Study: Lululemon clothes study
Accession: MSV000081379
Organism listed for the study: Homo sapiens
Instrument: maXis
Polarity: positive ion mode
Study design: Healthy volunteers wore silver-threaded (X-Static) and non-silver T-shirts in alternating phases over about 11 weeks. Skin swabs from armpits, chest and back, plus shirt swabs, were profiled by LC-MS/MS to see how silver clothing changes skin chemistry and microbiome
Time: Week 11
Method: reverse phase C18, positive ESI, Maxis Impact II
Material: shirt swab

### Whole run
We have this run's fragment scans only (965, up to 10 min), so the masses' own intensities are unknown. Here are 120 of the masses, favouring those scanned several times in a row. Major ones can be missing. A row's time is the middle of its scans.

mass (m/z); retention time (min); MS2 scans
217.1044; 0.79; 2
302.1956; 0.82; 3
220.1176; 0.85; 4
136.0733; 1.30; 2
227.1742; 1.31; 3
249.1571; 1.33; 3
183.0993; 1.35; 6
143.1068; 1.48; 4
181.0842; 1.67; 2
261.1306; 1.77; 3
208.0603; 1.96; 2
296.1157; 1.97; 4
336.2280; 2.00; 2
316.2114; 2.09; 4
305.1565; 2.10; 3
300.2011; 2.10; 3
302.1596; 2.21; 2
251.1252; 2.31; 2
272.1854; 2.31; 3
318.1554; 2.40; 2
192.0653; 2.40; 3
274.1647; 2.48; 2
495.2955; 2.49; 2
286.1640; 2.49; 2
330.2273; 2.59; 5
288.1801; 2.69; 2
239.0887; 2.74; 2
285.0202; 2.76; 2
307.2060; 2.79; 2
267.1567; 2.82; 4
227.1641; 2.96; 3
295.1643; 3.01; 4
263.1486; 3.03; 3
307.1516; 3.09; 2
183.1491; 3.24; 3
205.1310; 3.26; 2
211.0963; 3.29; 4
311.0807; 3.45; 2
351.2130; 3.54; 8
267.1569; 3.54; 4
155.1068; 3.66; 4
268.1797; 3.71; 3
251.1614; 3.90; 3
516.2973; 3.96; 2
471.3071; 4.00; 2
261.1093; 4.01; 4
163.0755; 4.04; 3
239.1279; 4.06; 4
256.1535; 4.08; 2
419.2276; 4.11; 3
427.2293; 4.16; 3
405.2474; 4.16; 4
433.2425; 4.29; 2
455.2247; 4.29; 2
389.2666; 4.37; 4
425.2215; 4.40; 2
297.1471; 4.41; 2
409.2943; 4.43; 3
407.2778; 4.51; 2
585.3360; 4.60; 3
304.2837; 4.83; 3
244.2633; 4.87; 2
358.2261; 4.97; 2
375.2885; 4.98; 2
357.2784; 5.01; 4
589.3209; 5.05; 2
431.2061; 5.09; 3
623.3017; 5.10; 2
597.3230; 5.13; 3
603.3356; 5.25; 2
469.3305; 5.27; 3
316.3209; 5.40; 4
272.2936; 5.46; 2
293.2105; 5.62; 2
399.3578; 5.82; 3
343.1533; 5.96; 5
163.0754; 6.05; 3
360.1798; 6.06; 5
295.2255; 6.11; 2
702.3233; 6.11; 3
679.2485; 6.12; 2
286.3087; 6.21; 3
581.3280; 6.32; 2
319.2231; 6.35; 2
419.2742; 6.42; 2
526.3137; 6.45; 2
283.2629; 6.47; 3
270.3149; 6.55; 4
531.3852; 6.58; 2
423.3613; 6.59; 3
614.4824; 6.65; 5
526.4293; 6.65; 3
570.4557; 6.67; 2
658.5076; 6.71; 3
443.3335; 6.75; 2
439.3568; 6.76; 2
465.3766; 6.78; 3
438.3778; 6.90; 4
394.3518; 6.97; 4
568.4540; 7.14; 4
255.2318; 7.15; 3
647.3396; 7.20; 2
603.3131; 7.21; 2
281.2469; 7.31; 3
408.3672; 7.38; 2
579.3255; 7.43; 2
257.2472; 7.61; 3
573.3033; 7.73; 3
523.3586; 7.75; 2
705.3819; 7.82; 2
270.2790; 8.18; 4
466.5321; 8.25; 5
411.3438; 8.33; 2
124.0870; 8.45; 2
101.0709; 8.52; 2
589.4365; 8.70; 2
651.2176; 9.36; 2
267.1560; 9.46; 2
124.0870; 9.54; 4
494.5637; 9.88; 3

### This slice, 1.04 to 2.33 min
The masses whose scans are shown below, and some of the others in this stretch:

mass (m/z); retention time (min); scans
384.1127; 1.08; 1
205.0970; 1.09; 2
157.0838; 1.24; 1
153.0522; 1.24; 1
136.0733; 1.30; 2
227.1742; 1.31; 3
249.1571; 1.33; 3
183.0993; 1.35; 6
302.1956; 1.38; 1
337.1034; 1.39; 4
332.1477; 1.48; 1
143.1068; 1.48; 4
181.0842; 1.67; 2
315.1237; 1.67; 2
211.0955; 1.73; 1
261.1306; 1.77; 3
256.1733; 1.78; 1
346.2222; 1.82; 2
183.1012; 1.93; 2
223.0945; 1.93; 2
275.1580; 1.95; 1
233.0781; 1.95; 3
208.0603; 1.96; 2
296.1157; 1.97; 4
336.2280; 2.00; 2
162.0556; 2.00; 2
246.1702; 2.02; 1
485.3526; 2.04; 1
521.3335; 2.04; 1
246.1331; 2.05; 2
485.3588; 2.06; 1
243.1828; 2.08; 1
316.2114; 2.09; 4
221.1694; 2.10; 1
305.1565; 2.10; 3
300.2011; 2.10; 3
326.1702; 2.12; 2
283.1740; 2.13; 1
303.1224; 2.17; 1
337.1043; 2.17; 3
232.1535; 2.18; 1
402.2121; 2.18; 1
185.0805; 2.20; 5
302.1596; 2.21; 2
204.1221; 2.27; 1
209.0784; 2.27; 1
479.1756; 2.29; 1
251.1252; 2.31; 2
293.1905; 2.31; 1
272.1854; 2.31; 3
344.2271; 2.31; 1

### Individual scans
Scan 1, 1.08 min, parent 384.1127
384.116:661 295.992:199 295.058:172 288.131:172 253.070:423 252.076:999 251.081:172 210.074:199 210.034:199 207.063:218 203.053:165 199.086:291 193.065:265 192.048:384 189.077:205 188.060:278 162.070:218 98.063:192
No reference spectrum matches. No formula scored well.

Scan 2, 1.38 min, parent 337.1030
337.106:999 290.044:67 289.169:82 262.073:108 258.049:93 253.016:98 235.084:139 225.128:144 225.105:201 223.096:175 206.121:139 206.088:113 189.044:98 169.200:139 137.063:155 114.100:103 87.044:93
Tentative composition C18H18NaO5+. This ion alone may not settle the call.

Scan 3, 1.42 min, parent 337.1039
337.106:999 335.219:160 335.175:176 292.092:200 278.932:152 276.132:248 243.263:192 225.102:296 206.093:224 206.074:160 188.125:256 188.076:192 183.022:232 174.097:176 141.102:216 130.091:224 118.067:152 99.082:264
Tentative composition C18H18NaO5+. This ion alone may not settle the call. Much of the strong signal is not assigned to this ion.

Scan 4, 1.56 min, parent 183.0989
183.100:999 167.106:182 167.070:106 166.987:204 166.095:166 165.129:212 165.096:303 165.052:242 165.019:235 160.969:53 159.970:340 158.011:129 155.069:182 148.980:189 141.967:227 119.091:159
Tentative composition C8H16NaO3+. This scan alone may not settle the call.

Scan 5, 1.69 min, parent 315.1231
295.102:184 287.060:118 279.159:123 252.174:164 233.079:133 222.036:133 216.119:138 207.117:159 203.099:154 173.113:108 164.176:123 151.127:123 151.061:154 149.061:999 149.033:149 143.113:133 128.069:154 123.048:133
Tentative composition C18H19O5+. This scan alone may not settle the call. Much of the strong signal is not assigned to this ion.

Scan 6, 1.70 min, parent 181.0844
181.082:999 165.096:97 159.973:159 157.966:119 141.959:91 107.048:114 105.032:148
Tentative composition C8H14NaO3+. This ion alone may not settle the call.

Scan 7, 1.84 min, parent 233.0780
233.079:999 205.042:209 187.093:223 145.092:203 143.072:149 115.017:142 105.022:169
Tentative composition C11H14NaO4+. This ion alone may not settle the call.

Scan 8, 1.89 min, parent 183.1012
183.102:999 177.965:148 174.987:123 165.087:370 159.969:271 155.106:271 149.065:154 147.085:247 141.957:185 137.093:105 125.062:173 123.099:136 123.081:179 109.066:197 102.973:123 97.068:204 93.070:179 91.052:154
Tentative composition C10H15O3+.

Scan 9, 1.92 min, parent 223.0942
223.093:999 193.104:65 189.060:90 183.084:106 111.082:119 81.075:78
Tentative composition C10H16NaO4+. This ion alone may not settle the call.

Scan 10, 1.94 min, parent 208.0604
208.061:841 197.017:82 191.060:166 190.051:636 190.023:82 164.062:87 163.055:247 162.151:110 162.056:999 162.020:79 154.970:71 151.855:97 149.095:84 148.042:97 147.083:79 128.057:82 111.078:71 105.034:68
Ion C10H10NO4+, likely [M+H]+ of C10H9NO4; structure open. (p = 0.78).
Peak assignments: 105.034 C7H5O+; 162.056 C9H8NO2+; 190.051 C10H8NO3+; 208.061 precursor

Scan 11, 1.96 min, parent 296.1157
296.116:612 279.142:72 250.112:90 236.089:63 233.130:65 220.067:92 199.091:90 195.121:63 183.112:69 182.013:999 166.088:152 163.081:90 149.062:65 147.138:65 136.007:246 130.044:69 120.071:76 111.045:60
Ion C11H22NO6S+, likely [M+H]+ of C11H21NO6S; structure open. (p = 0.83). Likely class: Carboxylic acids and derivatives. This scan alone may not settle the call.
Peak assignments: 111.045 C6H7O2+; 136.007 C3H6NO3S+; 147.138 C8H19O2+; 149.062 C6H13O2S+; 166.088 C9H12NO2+; 182.013 C4H8NO5S+; 195.121 C8H19O5+; 250.112 C10H20NO4S+; 296.116 precursor
Ranked candidates for C11H21NO6S [M+H]+: 0.15 CCCCCC(=O)CC(NCCS(=O)(=O)O)C(=O)O (in silico); 0.85 not listed

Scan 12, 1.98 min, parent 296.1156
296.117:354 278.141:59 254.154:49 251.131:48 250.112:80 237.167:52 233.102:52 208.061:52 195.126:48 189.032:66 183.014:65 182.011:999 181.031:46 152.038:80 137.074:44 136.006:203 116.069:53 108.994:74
Ion C11H22NO6S+, likely [M+H]+ of C11H21NO6S; structure open. (p = 0.83). Likely class: Carboxylic acids and derivatives. This scan alone may not settle the call.
Peak assignments: 116.069 C5H10NO2+; 136.006 C3H6NO3S+; 152.038 C4H10NO3S+; 181.031 C9H9O2S+; 182.011 C4H8NO5S+; 233.102 C10H17O6+; 250.112 C10H20NO4S+; 296.117 precursor
Ranked candidates for C11H21NO6S [M+H]+: 0.15 CCCCCC(=O)CC(NCCS(=O)(=O)O)C(=O)O (in silico); 0.85 not listed

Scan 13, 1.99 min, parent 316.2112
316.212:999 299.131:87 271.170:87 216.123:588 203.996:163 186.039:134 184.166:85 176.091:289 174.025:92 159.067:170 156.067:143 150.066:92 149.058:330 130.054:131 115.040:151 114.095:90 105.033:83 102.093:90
Ion C16H30NO5+, likely [M+H]+ of C16H29NO5; structure open. This scan alone may not settle the call. (p = 0.75).
Peak assignments: 102.093 C5H12NO+; 105.033 C7H5O+; 115.040 C5H7O3+; 149.058 C9H9O2+; 156.067 C7H10NO3+; 159.067 C7H11O4+; 176.091 C7H14NO4+; 216.123 C10H18NO4+; 316.212 precursor
Ranked candidates for C16H29NO5 [M+H]+: 0.27 COC(=O)CCC(=O)OCCN1C(C)(C)CC(O)CC1(C)C; 0.11 C=C(CC(=O)OC)OOCCN1C(C)(C)CC(O)CC1(C)C; 0.04 COC(=O)CCC(=O)OCCN1C(C)(C)CCC(O)C1(C)C; 0.58 not listed

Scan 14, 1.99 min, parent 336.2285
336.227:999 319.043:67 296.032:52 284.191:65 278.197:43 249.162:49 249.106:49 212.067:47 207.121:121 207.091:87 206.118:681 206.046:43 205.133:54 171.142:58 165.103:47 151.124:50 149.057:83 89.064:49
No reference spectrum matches. Candidate ion formulas, none certain: C18H30N3O3+, score 0.71. The first would be C18H29N3O3 as [M+H]+. If C18H30N3O3+: fragments: 249.162 C14H21N2O2+, 206.118 C12H16NO2+, 205.133 C12H17N2O+, 165.103 C9H13N2O+, 151.124 C9H15N2+.

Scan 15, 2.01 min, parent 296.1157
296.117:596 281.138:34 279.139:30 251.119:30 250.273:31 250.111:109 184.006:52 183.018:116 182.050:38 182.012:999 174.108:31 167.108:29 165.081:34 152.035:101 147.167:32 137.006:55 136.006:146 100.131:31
Ion C11H22NO6S+, likely [M+H]+ of C11H21NO6S; structure open. (p = 0.82). Likely class: Carboxylic acids and derivatives.
Peak assignments: 136.006 C3H6NO3S+; 152.035 C7H6NO3+; 182.012 C4H8NO5S+; 250.111 C10H20NO4S+; 296.117 precursor
Ranked candidates for C11H21NO6S [M+H]+: 0.19 CCCCCC(=O)CC(NCCS(=O)(=O)O)C(=O)O (in silico); 0.81 not listed

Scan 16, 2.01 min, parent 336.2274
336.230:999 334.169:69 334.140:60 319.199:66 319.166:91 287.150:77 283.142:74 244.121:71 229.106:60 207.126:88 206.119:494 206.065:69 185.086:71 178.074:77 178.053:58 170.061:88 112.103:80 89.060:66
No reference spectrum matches. Candidate ion formulas, none certain: C18H30N3O3+, score 0.63. The first would be C18H29N3O3 as [M+H]+. If C18H30N3O3+: fragments: 319.199 C18H27N2O3+, 206.119 C12H16NO2+, 170.061 C11H8NO+.

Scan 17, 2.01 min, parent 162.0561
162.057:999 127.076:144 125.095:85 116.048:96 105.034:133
Tentative composition C9H8NO2+.

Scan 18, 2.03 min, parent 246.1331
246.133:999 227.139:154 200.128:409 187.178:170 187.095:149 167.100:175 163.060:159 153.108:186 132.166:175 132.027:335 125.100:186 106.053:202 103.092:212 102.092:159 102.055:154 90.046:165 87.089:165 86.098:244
Tentative composition C11H20NO5+. This scan alone may not settle the call.

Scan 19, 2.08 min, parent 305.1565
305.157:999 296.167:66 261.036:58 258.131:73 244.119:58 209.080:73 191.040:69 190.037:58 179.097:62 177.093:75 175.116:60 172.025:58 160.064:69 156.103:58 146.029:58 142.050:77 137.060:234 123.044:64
Tentative composition C12H26NaO7+. This ion alone may not settle the call.

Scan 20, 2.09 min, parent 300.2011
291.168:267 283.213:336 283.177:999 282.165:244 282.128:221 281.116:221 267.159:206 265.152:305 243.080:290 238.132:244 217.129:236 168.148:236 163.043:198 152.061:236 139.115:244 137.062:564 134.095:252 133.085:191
The ion is C12H30NO7+. This scan alone may not settle the call. Much of the strong signal is not assigned to this ion.

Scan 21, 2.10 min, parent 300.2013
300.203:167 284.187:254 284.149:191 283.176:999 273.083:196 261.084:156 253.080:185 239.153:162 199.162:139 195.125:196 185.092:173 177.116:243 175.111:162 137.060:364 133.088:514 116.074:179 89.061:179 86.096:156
The ion is C12H30NO7+. This scan alone may not settle the call.

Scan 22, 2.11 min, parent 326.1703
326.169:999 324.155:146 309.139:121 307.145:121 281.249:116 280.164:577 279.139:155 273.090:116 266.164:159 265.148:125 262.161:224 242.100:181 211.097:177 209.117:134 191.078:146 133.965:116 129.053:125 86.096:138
Tentative composition C15H24N3O5+. This scan alone may not settle the call.

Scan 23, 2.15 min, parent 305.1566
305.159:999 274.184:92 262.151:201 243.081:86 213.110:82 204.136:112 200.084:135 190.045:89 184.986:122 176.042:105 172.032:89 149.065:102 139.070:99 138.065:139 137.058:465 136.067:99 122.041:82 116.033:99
Tentative composition C12H26NaO7+. This ion alone may not settle the call.

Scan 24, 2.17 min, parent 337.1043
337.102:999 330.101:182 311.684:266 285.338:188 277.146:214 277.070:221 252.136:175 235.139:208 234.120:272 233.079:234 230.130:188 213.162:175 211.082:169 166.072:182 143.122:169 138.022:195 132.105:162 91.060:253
Tentative composition C18H18NaO5+. This ion alone may not settle the call. Much of the strong signal is not assigned to this ion.

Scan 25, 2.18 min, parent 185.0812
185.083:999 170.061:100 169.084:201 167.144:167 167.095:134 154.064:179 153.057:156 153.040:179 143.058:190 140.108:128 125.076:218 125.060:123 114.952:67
The ion is C9H13O4+. This scan alone may not settle the call.

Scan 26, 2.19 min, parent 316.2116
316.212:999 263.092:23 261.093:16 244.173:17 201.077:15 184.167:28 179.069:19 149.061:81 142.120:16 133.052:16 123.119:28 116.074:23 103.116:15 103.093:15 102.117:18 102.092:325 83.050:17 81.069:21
Ion C16H30NO5+, likely [M+H]+ of C16H29NO5; structure open. This scan alone may not settle the call. (p = 0.83).
Peak assignments: 81.069 C6H9+; 83.050 C5H7O+; 102.092 C5H12NO+; 149.061 C9H9O2+; 201.077 C9H13O5+; 316.212 precursor
Ranked candidates for C16H29NO5 [M+H]+: 0.09 COC(=O)CCC(=O)OCCN1C(C)(C)CC(O)CC1(C)C; 0.03 CC1(C)CC(OC(=O)CCCC(=O)O)CC(C)(C)N1CCO (in silico); 0.88 not listed

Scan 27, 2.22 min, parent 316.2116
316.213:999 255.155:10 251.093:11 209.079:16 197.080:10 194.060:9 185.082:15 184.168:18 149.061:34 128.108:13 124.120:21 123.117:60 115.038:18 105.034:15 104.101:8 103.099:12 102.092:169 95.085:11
Ion C16H30NO5+, likely [M+H]+ of C16H29NO5; structure open. This scan alone may not settle the call. (p = 0.85).
Peak assignments: 95.085 C7H11+; 102.092 C5H12NO+; 105.034 C7H5O+; 115.038 C5H7O3+; 123.117 C9H15+; 128.108 C7H14NO+; 149.061 C9H9O2+; 184.168 C11H22NO+; 185.082 C9H13O4+; 316.213 precursor
Ranked candidates for C16H29NO5 [M+H]+: 0.09 COC(=O)CCC(=O)OCCN1C(C)(C)CC(O)CC1(C)C; 0.03 CC1(C)CC(OC(=O)CCCC(=O)O)CC(C)(C)N1CCO (in silico); 0.88 not listed

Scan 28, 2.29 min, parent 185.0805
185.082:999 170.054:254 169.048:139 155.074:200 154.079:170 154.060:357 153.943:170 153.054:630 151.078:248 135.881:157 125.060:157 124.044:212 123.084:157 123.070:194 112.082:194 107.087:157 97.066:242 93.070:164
Ion C9H13O4+, likely [M+H]+ of C9H12O4; structure open.

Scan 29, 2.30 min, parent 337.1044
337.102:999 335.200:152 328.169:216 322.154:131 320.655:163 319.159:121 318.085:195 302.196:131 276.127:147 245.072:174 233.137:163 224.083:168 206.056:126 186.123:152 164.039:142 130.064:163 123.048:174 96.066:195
Tentative composition C18H18NaO5+. This ion alone may not settle the call.

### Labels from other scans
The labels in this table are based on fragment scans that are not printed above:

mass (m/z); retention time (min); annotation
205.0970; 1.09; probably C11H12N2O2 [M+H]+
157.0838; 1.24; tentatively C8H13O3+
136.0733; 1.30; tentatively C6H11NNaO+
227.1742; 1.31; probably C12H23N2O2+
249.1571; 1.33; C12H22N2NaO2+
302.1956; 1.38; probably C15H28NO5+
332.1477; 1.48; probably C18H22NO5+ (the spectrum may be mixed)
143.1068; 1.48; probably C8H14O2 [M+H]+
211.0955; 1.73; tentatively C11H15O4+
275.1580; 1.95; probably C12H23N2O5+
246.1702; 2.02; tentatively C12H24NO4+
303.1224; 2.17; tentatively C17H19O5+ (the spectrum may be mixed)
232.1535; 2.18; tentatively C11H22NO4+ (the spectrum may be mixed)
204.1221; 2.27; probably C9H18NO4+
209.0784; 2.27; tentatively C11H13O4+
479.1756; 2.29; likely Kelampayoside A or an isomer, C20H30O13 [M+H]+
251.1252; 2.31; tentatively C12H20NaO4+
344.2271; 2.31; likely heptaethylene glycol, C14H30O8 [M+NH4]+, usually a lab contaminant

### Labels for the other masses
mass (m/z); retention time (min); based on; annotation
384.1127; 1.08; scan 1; unknown
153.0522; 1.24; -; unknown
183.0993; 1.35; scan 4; tentatively C8H16NaO3+
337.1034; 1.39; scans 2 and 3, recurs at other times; tentatively C18H18NaO5+ (perhaps background, or a peak's tail)
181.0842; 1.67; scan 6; tentatively C8H14NaO3+
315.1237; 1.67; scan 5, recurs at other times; tentatively C18H19O5+ (the spectrum may be mixed) (perhaps background, or a peak's tail)
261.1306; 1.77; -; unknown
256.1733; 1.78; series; likely an ethoxylated polymer, in a series with steps of C2H4O
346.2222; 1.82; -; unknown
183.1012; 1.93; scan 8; tentatively C10H15O3+
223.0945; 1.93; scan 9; tentatively C10H16NaO4+
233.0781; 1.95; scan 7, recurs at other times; tentatively C11H14NaO4+ (perhaps background, or a peak's tail)
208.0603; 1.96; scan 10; probably C10H9NO4 [M+H]+
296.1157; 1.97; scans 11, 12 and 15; probably C11H21NO6S [M+H]+
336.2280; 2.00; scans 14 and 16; unknown
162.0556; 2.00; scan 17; tentatively C9H8NO2+
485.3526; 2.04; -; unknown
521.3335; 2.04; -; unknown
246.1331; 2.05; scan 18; tentatively C11H20NO5+
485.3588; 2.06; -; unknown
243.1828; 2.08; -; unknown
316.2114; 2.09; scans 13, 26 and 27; probably C16H29NO5 [M+H]+
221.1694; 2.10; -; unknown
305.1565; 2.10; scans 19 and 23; tentatively C12H26NaO7+
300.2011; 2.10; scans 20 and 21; probably C12H30NO7+ (the spectrum may be mixed), in a PEG-type series, so probably a contaminant
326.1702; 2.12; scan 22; tentatively C15H24N3O5+
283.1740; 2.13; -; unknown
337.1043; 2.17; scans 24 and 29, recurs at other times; tentatively C18H18NaO5+ (the spectrum may be mixed) (perhaps background, or a peak's tail)
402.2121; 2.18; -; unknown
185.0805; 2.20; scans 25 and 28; probably C9H12O4 [M+H]+
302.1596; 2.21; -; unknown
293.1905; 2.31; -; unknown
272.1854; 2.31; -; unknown